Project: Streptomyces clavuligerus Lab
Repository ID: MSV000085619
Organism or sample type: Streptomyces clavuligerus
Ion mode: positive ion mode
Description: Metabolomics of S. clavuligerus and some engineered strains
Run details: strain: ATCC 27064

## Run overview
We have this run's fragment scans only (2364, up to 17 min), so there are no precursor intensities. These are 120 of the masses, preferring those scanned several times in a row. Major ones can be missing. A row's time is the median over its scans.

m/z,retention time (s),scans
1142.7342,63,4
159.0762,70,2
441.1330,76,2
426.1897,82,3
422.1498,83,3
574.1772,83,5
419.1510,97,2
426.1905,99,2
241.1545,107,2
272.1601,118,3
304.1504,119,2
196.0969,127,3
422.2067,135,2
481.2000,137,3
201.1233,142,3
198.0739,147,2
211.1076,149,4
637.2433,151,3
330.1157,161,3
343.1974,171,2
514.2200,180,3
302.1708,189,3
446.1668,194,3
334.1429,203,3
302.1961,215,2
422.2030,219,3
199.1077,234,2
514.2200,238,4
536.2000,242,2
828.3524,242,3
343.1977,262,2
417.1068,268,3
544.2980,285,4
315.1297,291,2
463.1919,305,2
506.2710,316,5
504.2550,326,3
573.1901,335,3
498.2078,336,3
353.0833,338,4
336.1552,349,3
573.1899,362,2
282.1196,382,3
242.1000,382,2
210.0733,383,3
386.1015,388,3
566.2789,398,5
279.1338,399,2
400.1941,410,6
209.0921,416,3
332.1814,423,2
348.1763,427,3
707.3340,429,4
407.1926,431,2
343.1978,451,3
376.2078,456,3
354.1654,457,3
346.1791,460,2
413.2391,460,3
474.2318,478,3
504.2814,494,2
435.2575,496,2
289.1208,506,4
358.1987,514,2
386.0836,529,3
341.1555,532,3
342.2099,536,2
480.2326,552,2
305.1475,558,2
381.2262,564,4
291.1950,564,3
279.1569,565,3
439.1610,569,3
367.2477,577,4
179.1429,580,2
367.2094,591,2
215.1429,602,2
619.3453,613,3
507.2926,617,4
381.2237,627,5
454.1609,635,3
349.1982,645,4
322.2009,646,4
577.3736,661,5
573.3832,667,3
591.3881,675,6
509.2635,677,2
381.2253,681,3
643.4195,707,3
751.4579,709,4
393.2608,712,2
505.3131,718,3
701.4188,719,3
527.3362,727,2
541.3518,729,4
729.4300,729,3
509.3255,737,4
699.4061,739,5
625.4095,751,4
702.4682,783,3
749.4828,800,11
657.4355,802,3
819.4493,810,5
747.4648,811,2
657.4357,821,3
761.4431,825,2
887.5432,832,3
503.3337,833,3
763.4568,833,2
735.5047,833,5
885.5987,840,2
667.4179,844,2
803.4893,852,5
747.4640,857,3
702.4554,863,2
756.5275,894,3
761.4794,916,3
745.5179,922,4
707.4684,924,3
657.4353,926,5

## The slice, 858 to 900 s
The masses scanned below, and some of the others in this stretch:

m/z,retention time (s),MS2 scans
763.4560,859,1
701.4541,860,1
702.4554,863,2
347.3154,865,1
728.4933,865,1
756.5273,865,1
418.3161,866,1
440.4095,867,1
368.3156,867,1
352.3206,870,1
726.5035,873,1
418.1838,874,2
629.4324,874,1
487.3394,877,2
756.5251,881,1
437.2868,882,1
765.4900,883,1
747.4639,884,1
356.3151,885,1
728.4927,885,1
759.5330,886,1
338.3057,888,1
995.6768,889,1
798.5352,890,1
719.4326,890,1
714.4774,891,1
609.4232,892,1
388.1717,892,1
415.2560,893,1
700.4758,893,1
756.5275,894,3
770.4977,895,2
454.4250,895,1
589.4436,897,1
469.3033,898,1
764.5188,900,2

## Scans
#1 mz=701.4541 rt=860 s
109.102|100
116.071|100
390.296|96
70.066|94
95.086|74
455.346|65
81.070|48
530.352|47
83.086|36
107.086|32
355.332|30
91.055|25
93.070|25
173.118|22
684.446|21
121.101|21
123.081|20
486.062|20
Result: Small ions: 173.118 C9H17O3+, 123.081 C8H11O+, 121.101 C9H13+, 116.071 C5H10NO2+, 109.102 C8H13+, 107.086 C8H11+, 95.086 C7H11+, 93.070 C7H9+, 91.055 C7H7+, 83.086 C6H11+, 81.070 C6H9+. Often a marker: 91.055 (benzyl or tropylium); isomers are possible.

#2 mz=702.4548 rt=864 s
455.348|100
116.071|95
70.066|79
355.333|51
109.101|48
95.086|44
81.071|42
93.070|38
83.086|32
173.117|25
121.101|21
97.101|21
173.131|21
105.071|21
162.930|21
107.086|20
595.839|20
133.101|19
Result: Small ions: 133.101 C10H13+, 121.101 C9H13+, 116.071 C5H10NO2+, 109.101 C8H13+, 97.101 C7H13+, 95.086 C7H11+, 93.070 C7H9+.

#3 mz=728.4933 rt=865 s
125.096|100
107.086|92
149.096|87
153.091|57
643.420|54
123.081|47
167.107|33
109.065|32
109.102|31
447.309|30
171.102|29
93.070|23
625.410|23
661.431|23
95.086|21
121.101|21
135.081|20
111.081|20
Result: Likely formula C39H66O11 ([M+NH4]+, ion C39H70NO11+).
Assigned peaks:
93.070 C7H9+
95.086 C7H11+
107.086 C8H11+
109.065 C7H9O+
109.102 C8H13+
111.081 C7H11O+
121.101 C9H13+
123.081 C8H11O+
125.096 C8H13O+
135.081 C9H11O+
149.096 C10H13O+
153.091 C9H13O2+
167.107 C10H15O2+
171.102 C9H15O3+
625.410 C38H57O7+
643.420 C38H59O8+
661.431 C38H61O9+
Chance of each structure for C39H66O11 [M+NH4]+:
7% O-Demethylabierixin, CC(=CC(C)C(=O)O)CCC(O)CC1CC(O)C(C)C2(O1)OC(C)(C1CCC(C)(C3OC(C4OC(O)(CO)C(C)CC4C)CC3C)O1)CC2C
4% CC1CC(C)C(O)(CO)OC1C1CC(C)C(C2(C)CCC(C3(C)CC(C)C4(OC(CC5CCC(C)C(C(C)C(=O)O)O5)CC(O)C4C)O3)O2)O1 (in silico)
3% C=CCOC(=O)C(C)C(OC)C(C)C1OC2(CCC(C)(C3CCC(CC)(C4OC(C5OC(O)(CO)C(C)CC5C)CC4C)O3)O2)CC(O)C1C
86% something else

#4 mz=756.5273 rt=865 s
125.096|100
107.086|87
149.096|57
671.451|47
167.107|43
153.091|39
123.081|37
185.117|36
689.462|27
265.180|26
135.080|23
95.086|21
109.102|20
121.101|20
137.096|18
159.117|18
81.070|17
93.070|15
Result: Likely formula C41H70O11 ([M+NH4]+, ion C41H74NO11+).
Assigned peaks:
81.070 C6H9+
93.070 C7H9+
95.086 C7H11+
107.086 C8H11+
109.102 C8H13+
121.101 C9H13+
123.081 C8H11O+
125.096 C8H13O+
135.080 C9H11O+
137.096 C9H13O+
149.096 C10H13O+
153.091 C9H13O2+
159.117 C12H15+
167.107 C10H15O2+
185.117 C10H17O3+
265.180 C16H25O3+
671.451 C40H63O8+
689.462 C40H65O9+
Chance of each structure for C41H70O11 [M+NH4]+:
8% COC1CC(CC2CCC(C)C(C(C)C(=O)O)O2)OC2(OC(C)(C3CCC(C)(C4OC(C5OC(CO)(OC)C(C)CC5C)CC4C)O3)CC2C)C1C
4% COCC1(O)OC(C2CC(C)C(C3(C)CCC(C4(C)CC(C)C5(OC(CC6CCC(C)C(C(C)C(=O)O)O6)CC(OC)C5C)O4)O3)O2)C(C)CC1C
4% COC(=O)C(C)C1OC(CC2CC(OC)C(C)C3(O2)OC(C)(C2CCC(C)(C4OC(C5OC(O)(CO)C(C)CC5C)CC4C)O2)CC3C)CCC1C (in silico)
4% COC1CC(CC(O)CCC(C)C=C(C)C(=O)O)OC2(OC(C)(C3CCC(C)(C4OC(C5OC(OC)(OC)C(C)CC5C)CC4C)O3)CC2C)C1C
80% something else

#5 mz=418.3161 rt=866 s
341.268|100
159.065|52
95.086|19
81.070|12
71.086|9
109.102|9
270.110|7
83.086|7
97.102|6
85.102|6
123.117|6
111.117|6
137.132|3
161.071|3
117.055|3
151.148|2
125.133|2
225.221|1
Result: Ion formula probably C22H44NO6+.
Assigned peaks:
71.086 C5H11+
81.070 C6H9+
83.086 C6H11+
85.102 C6H13+
95.086 C7H11+
97.102 C7H13+
109.102 C8H13+
111.117 C8H15+
123.117 C9H15+
159.065 C7H11O4+
341.268 C20H37O4+ (loss of C2H7NO2)

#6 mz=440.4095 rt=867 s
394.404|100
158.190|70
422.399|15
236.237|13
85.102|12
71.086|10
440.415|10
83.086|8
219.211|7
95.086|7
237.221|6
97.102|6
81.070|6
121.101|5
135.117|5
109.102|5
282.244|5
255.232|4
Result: Likely formula C27H53NO3 ([M+H]+, ion C27H54NO3+).
Assigned peaks:
71.086 C5H11+
81.070 C6H9+
83.086 C6H11+
85.102 C6H13+
95.086 C7H11+
97.102 C7H13+
109.102 C8H13+
121.101 C9H13+
135.117 C10H15+
158.190 C10H24N+
219.211 C16H27+
236.237 C16H30N+
237.221 C16H29O+
255.232 C16H31O2+ (loss of C11H23NO)
282.244 C17H32NO2+ (loss of C10H22O)
394.404 C26H52NO+ (loss of CH2O2)
422.399 C27H52NO2+ (loss of H2O)
440.415 C27H54NO3+ precursor

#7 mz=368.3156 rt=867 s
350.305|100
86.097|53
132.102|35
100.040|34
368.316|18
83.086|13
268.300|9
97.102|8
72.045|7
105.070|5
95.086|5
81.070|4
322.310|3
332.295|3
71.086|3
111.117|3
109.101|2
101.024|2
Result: Composition C22H42NO3+; not identified further.
Assigned peaks:
72.045 C3H6NO+
81.070 C6H9+
83.086 C6H11+
86.097 C5H12N+
95.086 C7H11+
97.102 C7H13+
100.040 C4H6NO2+
105.070 C8H9+
132.102 C6H14NO2+
268.300 C18H38N+ (loss of C4H4O3)
350.305 C22H40NO2+ (loss of H2O)
368.316 C22H42NO3+ precursor

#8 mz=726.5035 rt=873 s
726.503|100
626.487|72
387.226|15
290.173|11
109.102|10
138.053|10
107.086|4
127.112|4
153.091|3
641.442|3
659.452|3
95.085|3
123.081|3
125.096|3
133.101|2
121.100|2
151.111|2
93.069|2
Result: Small ions: 127.112 C8H15O+, 109.102 C8H13+, 107.086 C8H11+.

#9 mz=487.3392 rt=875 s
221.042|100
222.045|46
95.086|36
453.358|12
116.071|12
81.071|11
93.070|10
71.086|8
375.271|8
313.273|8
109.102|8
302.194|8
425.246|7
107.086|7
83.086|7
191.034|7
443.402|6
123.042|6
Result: Small ions: 116.071 C5H10NO2+, 95.086 C7H11+, 93.070 C7H9+.

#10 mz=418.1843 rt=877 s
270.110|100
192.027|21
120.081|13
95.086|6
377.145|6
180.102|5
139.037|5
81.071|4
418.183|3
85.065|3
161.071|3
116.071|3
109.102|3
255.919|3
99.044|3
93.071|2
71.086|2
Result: Likely formula C20H29NO7 ([M+Na]+, ion C20H29NNaO7+).
Assigned peaks:
95.086 C7H11+
120.081 C8H10N+
139.037 C5H8NaO3+
180.102 C10H14NO2+
192.027 C7H7NNaO4+
270.110 C14H17NNaO3+ (loss of C6H12O4)
418.183 C20H29NNaO7+ precursor

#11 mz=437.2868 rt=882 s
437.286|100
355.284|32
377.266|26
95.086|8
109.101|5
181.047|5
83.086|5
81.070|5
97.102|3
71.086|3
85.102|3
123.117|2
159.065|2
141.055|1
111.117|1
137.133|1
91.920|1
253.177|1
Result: Ion formula probably C23H42NaO6+.
Assigned peaks:
71.086 C5H11+
81.070 C6H9+
83.086 C6H11+
85.102 C6H13+
95.086 C7H11+
97.102 C7H13+
109.101 C8H13+
123.117 C9H15+
141.055 C7H9O3+
159.065 C7H11O4+
181.047 C7H10NaO4+
355.284 C21H39O4+ (loss of C2H3NaO2)
377.266 C21H38NaO4+ (loss of C2H4O2)
437.286 C23H42NaO6+ precursor

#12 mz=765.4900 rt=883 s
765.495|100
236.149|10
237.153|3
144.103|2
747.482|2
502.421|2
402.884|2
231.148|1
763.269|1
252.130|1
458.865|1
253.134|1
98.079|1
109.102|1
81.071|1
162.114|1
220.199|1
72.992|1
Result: Precursor loses H2O to 747.482. Small ions: 144.103 C7H14NO2+, 109.102 C8H13+, 72.992 C2HO3+.

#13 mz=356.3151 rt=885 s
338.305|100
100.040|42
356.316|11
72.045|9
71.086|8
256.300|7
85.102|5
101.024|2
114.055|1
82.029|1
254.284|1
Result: Ion formula probably C21H42NO3+.
Assigned peaks:
71.086 C5H11+
72.045 C3H6NO+
85.102 C6H13+
100.040 C4H6NO2+
256.300 C17H38N+ (loss of C4H4O3)
338.305 C21H40NO2+ (loss of H2O)
356.316 C21H42NO3+ precursor

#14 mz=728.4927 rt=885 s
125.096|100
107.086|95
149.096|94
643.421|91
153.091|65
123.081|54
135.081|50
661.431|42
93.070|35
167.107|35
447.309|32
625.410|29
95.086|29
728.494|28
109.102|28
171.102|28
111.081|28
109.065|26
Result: Likely formula C39H66O11 ([M+NH4]+, ion C39H70NO11+).
Assigned peaks:
93.070 C7H9+
95.086 C7H11+
107.086 C8H11+
109.065 C7H9O+
109.102 C8H13+
111.081 C7H11O+
123.081 C8H11O+
125.096 C8H13O+
135.081 C9H11O+
149.096 C10H13O+
153.091 C9H13O2+
167.107 C10H15O2+
171.102 C9H15O3+
625.410 C38H57O7+
643.421 C38H59O8+
661.431 C38H61O9+
728.494 C39H70NO11+ precursor

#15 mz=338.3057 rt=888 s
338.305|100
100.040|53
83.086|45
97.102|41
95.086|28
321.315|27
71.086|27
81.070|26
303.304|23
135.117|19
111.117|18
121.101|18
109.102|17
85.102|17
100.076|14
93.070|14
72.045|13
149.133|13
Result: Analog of FA 18:1 amide; mass difference +56.0262, +C3H4O. Ion C21H40NO2+, neutral C21H39NO2. Treat the relationship as a lead only.
Assigned peaks:
71.086 C5H11+
72.045 C3H6NO+
81.070 C6H9+
83.086 C6H11+
85.102 C6H13+
93.070 C7H9+
95.086 C7H11+
97.102 C7H13+
100.076 C5H10NO+
109.102 C8H13+
111.117 C8H15+
121.101 C9H13+
135.117 C10H15+
149.133 C11H17+ (loss of C10H23NO2)
338.305 C21H40NO2+ precursor

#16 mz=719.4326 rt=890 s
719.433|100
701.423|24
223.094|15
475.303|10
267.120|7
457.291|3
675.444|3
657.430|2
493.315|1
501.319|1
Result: Likely formula C38H64O11 ([M+Na]+, ion C38H64NaO11+).
Assigned peaks:
223.094 C10H16NaO4+
267.120 C12H20NaO5+
475.303 C26H44NaO6+
493.315 C26H46NaO7+
675.444 C37H64NaO9+ (loss of CO2)
701.423 C38H62NaO10+ (loss of H2O)
719.433 C38H64NaO11+ precursor

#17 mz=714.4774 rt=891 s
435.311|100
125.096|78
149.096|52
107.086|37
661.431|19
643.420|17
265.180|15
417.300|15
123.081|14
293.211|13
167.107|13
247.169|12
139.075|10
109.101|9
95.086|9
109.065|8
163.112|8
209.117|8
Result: Comes out with scan 16, and the two masses fit one molecule, C38H64O11, as [M+Na]+ there and [M+NH4]+ here. So this ion is probably C38H68NO11+.
Assigned peaks:
95.086 C7H11+
107.086 C8H11+
109.065 C7H9O+
109.101 C8H13+
123.081 C8H11O+
125.096 C8H13O+
139.075 C8H11O2+
149.096 C10H13O+
163.112 C11H15O+
167.107 C10H15O2+
209.117 C12H17O3+
247.169 C16H23O2+
265.180 C16H25O3+
293.211 C18H29O3+
417.300 C26H41O4+
435.311 C26H43O5+
643.420 C38H59O8+
661.431 C38H61O9+ (loss of 2 H2O + NH3)

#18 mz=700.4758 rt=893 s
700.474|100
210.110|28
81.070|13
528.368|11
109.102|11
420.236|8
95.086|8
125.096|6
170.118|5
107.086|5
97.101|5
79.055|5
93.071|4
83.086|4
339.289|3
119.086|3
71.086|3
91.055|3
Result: Small ions: 170.118 C9H16NO2+, 125.096 C8H13O+, 119.086 C9H11+, 109.102 C8H13+, 107.086 C8H11+, 97.101 C7H13+, 95.086 C7H11+, 91.055 C7H7+, 81.070 C6H9+, 79.055 C6H7+. Tentative formulas, best first: C39H67NNaO8+ 0.22.

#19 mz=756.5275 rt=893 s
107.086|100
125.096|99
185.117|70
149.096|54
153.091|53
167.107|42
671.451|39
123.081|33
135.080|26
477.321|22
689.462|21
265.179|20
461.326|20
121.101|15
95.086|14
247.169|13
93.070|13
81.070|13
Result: Likely formula C41H70O11 ([M+NH4]+, ion C41H74NO11+).
Assigned peaks:
81.070 C6H9+
93.070 C7H9+
95.086 C7H11+
107.086 C8H11+
121.101 C9H13+
123.081 C8H11O+
125.096 C8H13O+
135.080 C9H11O+
149.096 C10H13O+
153.091 C9H13O2+
167.107 C10H15O2+
185.117 C10H17O3+
247.169 C16H23O2+
265.179 C16H25O3+
461.326 C28H45O5+
477.321 C28H45O6+
671.451 C40H63O8+
689.462 C40H65O9+
Chance of each structure for C41H70O11 [M+NH4]+:
8% COC1CC(CC2CCC(C)C(C(C)C(=O)O)O2)OC2(OC(C)(C3CCC(C)(C4OC(C5OC(CO)(OC)C(C)CC5C)CC4C)O3)CC2C)C1C
4% COCC1(O)OC(C2CC(C)C(C3(C)CCC(C4(C)CC(C)C5(OC(CC6CCC(C)C(C(C)C(=O)O)O6)CC(OC)C5C)O4)O3)O2)C(C)CC1C
4% COC(=O)C(C)C1OC(CC2CC(OC)C(C)C3(O2)OC(C)(C2CCC(C)(C4OC(C5OC(O)(CO)C(C)CC5C)CC4C)O2)CC3C)CCC1C (in silico)
4% COC1CC(CC(O)CCC(C)C=C(C)C(=O)O)OC2(OC(C)(C3CCC(C)(C4OC(C5OC(OC)(OC)C(C)CC5C)CC4C)O3)CC2C)C1C
80% something else

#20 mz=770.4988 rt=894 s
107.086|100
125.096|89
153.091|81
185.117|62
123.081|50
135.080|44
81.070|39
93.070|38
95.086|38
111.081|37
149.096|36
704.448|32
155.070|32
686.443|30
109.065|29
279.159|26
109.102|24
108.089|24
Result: Small ions: 155.070 C8H11O3+, 153.091 C9H13O2+, 149.096 C10H13O+, 135.080 C9H11O+, 125.096 C8H13O+, 123.081 C8H11O+, 111.081 C7H11O+, 109.102 C8H13+, 109.065 C7H9O+, 107.086 C8H11+, 95.086 C7H11+, 93.070 C7H9+, 81.070 C6H9+.

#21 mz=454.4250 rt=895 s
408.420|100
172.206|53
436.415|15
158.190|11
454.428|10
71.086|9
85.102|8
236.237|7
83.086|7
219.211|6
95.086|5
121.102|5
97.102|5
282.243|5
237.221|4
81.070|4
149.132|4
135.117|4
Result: Likely formula C28H55NO3 ([M+H]+, ion C28H56NO3+).
Assigned peaks:
71.086 C5H11+
81.070 C6H9+
83.086 C6H11+
85.102 C6H13+
95.086 C7H11+
97.102 C7H13+
121.102 C9H13+
158.190 C10H24N+
172.206 C11H26N+
219.211 C16H27+
236.237 C16H30N+
237.221 C16H29O+
282.243 C17H32NO2+ (loss of C11H24O)
408.420 C27H54NO+ (loss of CH2O2)
436.415 C28H54NO2+ (loss of H2O)
454.428 C28H56NO3+ precursor

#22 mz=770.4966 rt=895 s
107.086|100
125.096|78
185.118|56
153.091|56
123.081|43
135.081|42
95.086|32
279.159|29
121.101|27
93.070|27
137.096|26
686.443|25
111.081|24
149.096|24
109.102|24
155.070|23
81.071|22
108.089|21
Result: Small ions: 155.070 C8H11O3+, 149.096 C10H13O+, 137.096 C9H13O+, 135.081 C9H11O+, 125.096 C8H13O+, 123.081 C8H11O+, 121.101 C9H13+, 111.081 C7H11O+, 109.102 C8H13+, 107.086 C8H11+, 95.086 C7H11+, 93.070 C7H9+.

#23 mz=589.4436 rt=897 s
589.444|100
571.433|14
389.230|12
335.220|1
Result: Ion formula probably C34H62NaO6+.
Assigned peaks:
335.220 C18H32NaO4+
389.230 C21H34NaO5+
571.433 C34H60NaO5+ (loss of H2O)
589.444 C34H62NaO6+ precursor

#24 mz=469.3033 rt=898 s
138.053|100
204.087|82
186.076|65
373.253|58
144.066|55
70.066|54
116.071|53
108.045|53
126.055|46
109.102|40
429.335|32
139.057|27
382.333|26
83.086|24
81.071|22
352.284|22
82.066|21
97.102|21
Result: Small ions: 144.066 C6H10NO3+, 126.055 C6H8NO2+, 116.071 C5H10NO2+, 109.102 C8H13+, 108.045 C6H6NO+, 83.086 C6H11+.

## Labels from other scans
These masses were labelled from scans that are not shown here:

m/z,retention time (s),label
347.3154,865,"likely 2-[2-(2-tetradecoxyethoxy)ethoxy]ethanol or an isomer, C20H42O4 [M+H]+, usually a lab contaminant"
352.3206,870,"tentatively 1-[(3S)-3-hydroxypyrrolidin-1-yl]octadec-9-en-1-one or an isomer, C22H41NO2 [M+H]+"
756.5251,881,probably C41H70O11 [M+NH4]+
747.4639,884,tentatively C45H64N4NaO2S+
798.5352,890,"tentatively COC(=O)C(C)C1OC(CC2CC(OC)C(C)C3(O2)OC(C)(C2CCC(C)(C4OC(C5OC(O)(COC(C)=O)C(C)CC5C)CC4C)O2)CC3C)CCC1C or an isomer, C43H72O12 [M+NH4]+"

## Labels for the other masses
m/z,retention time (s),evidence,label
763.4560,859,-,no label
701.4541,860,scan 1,no label
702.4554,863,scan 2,no label
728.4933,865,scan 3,probably C39H66O11 [M+NH4]+
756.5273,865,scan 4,probably C41H70O11 [M+NH4]+
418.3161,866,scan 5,tentatively C22H44NO6+
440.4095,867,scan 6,probably C27H53NO3 [M+H]+
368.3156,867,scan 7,C22H42NO3+
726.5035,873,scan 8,no label
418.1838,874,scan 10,probably C20H29NO7 [M+Na]+
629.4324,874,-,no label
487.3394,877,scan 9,no label
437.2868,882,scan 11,tentatively C23H42NaO6+
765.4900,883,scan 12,no label
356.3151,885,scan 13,tentatively C21H42NO3+
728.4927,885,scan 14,probably C39H66O11 [M+NH4]+
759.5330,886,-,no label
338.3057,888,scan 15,C21H40NO2+
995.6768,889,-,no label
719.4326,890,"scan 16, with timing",probably [M+Na]+ of the molecule that gives 714.4774 (C38H64O11)
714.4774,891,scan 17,probably C38H64O11 [M+NH4]+
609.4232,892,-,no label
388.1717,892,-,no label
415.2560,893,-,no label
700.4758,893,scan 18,no label
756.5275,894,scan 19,probably C41H70O11 [M+NH4]+
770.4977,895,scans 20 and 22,no label
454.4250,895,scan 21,probably C28H55NO3 [M+H]+
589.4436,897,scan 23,tentatively C34H62NaO6+
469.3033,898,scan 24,no label
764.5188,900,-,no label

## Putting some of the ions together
- At 891 s, 2 masses probably come from one molecule, C38H64O11: 714.4774 [M+NH4]+ and 719.4326 [M+Na]+.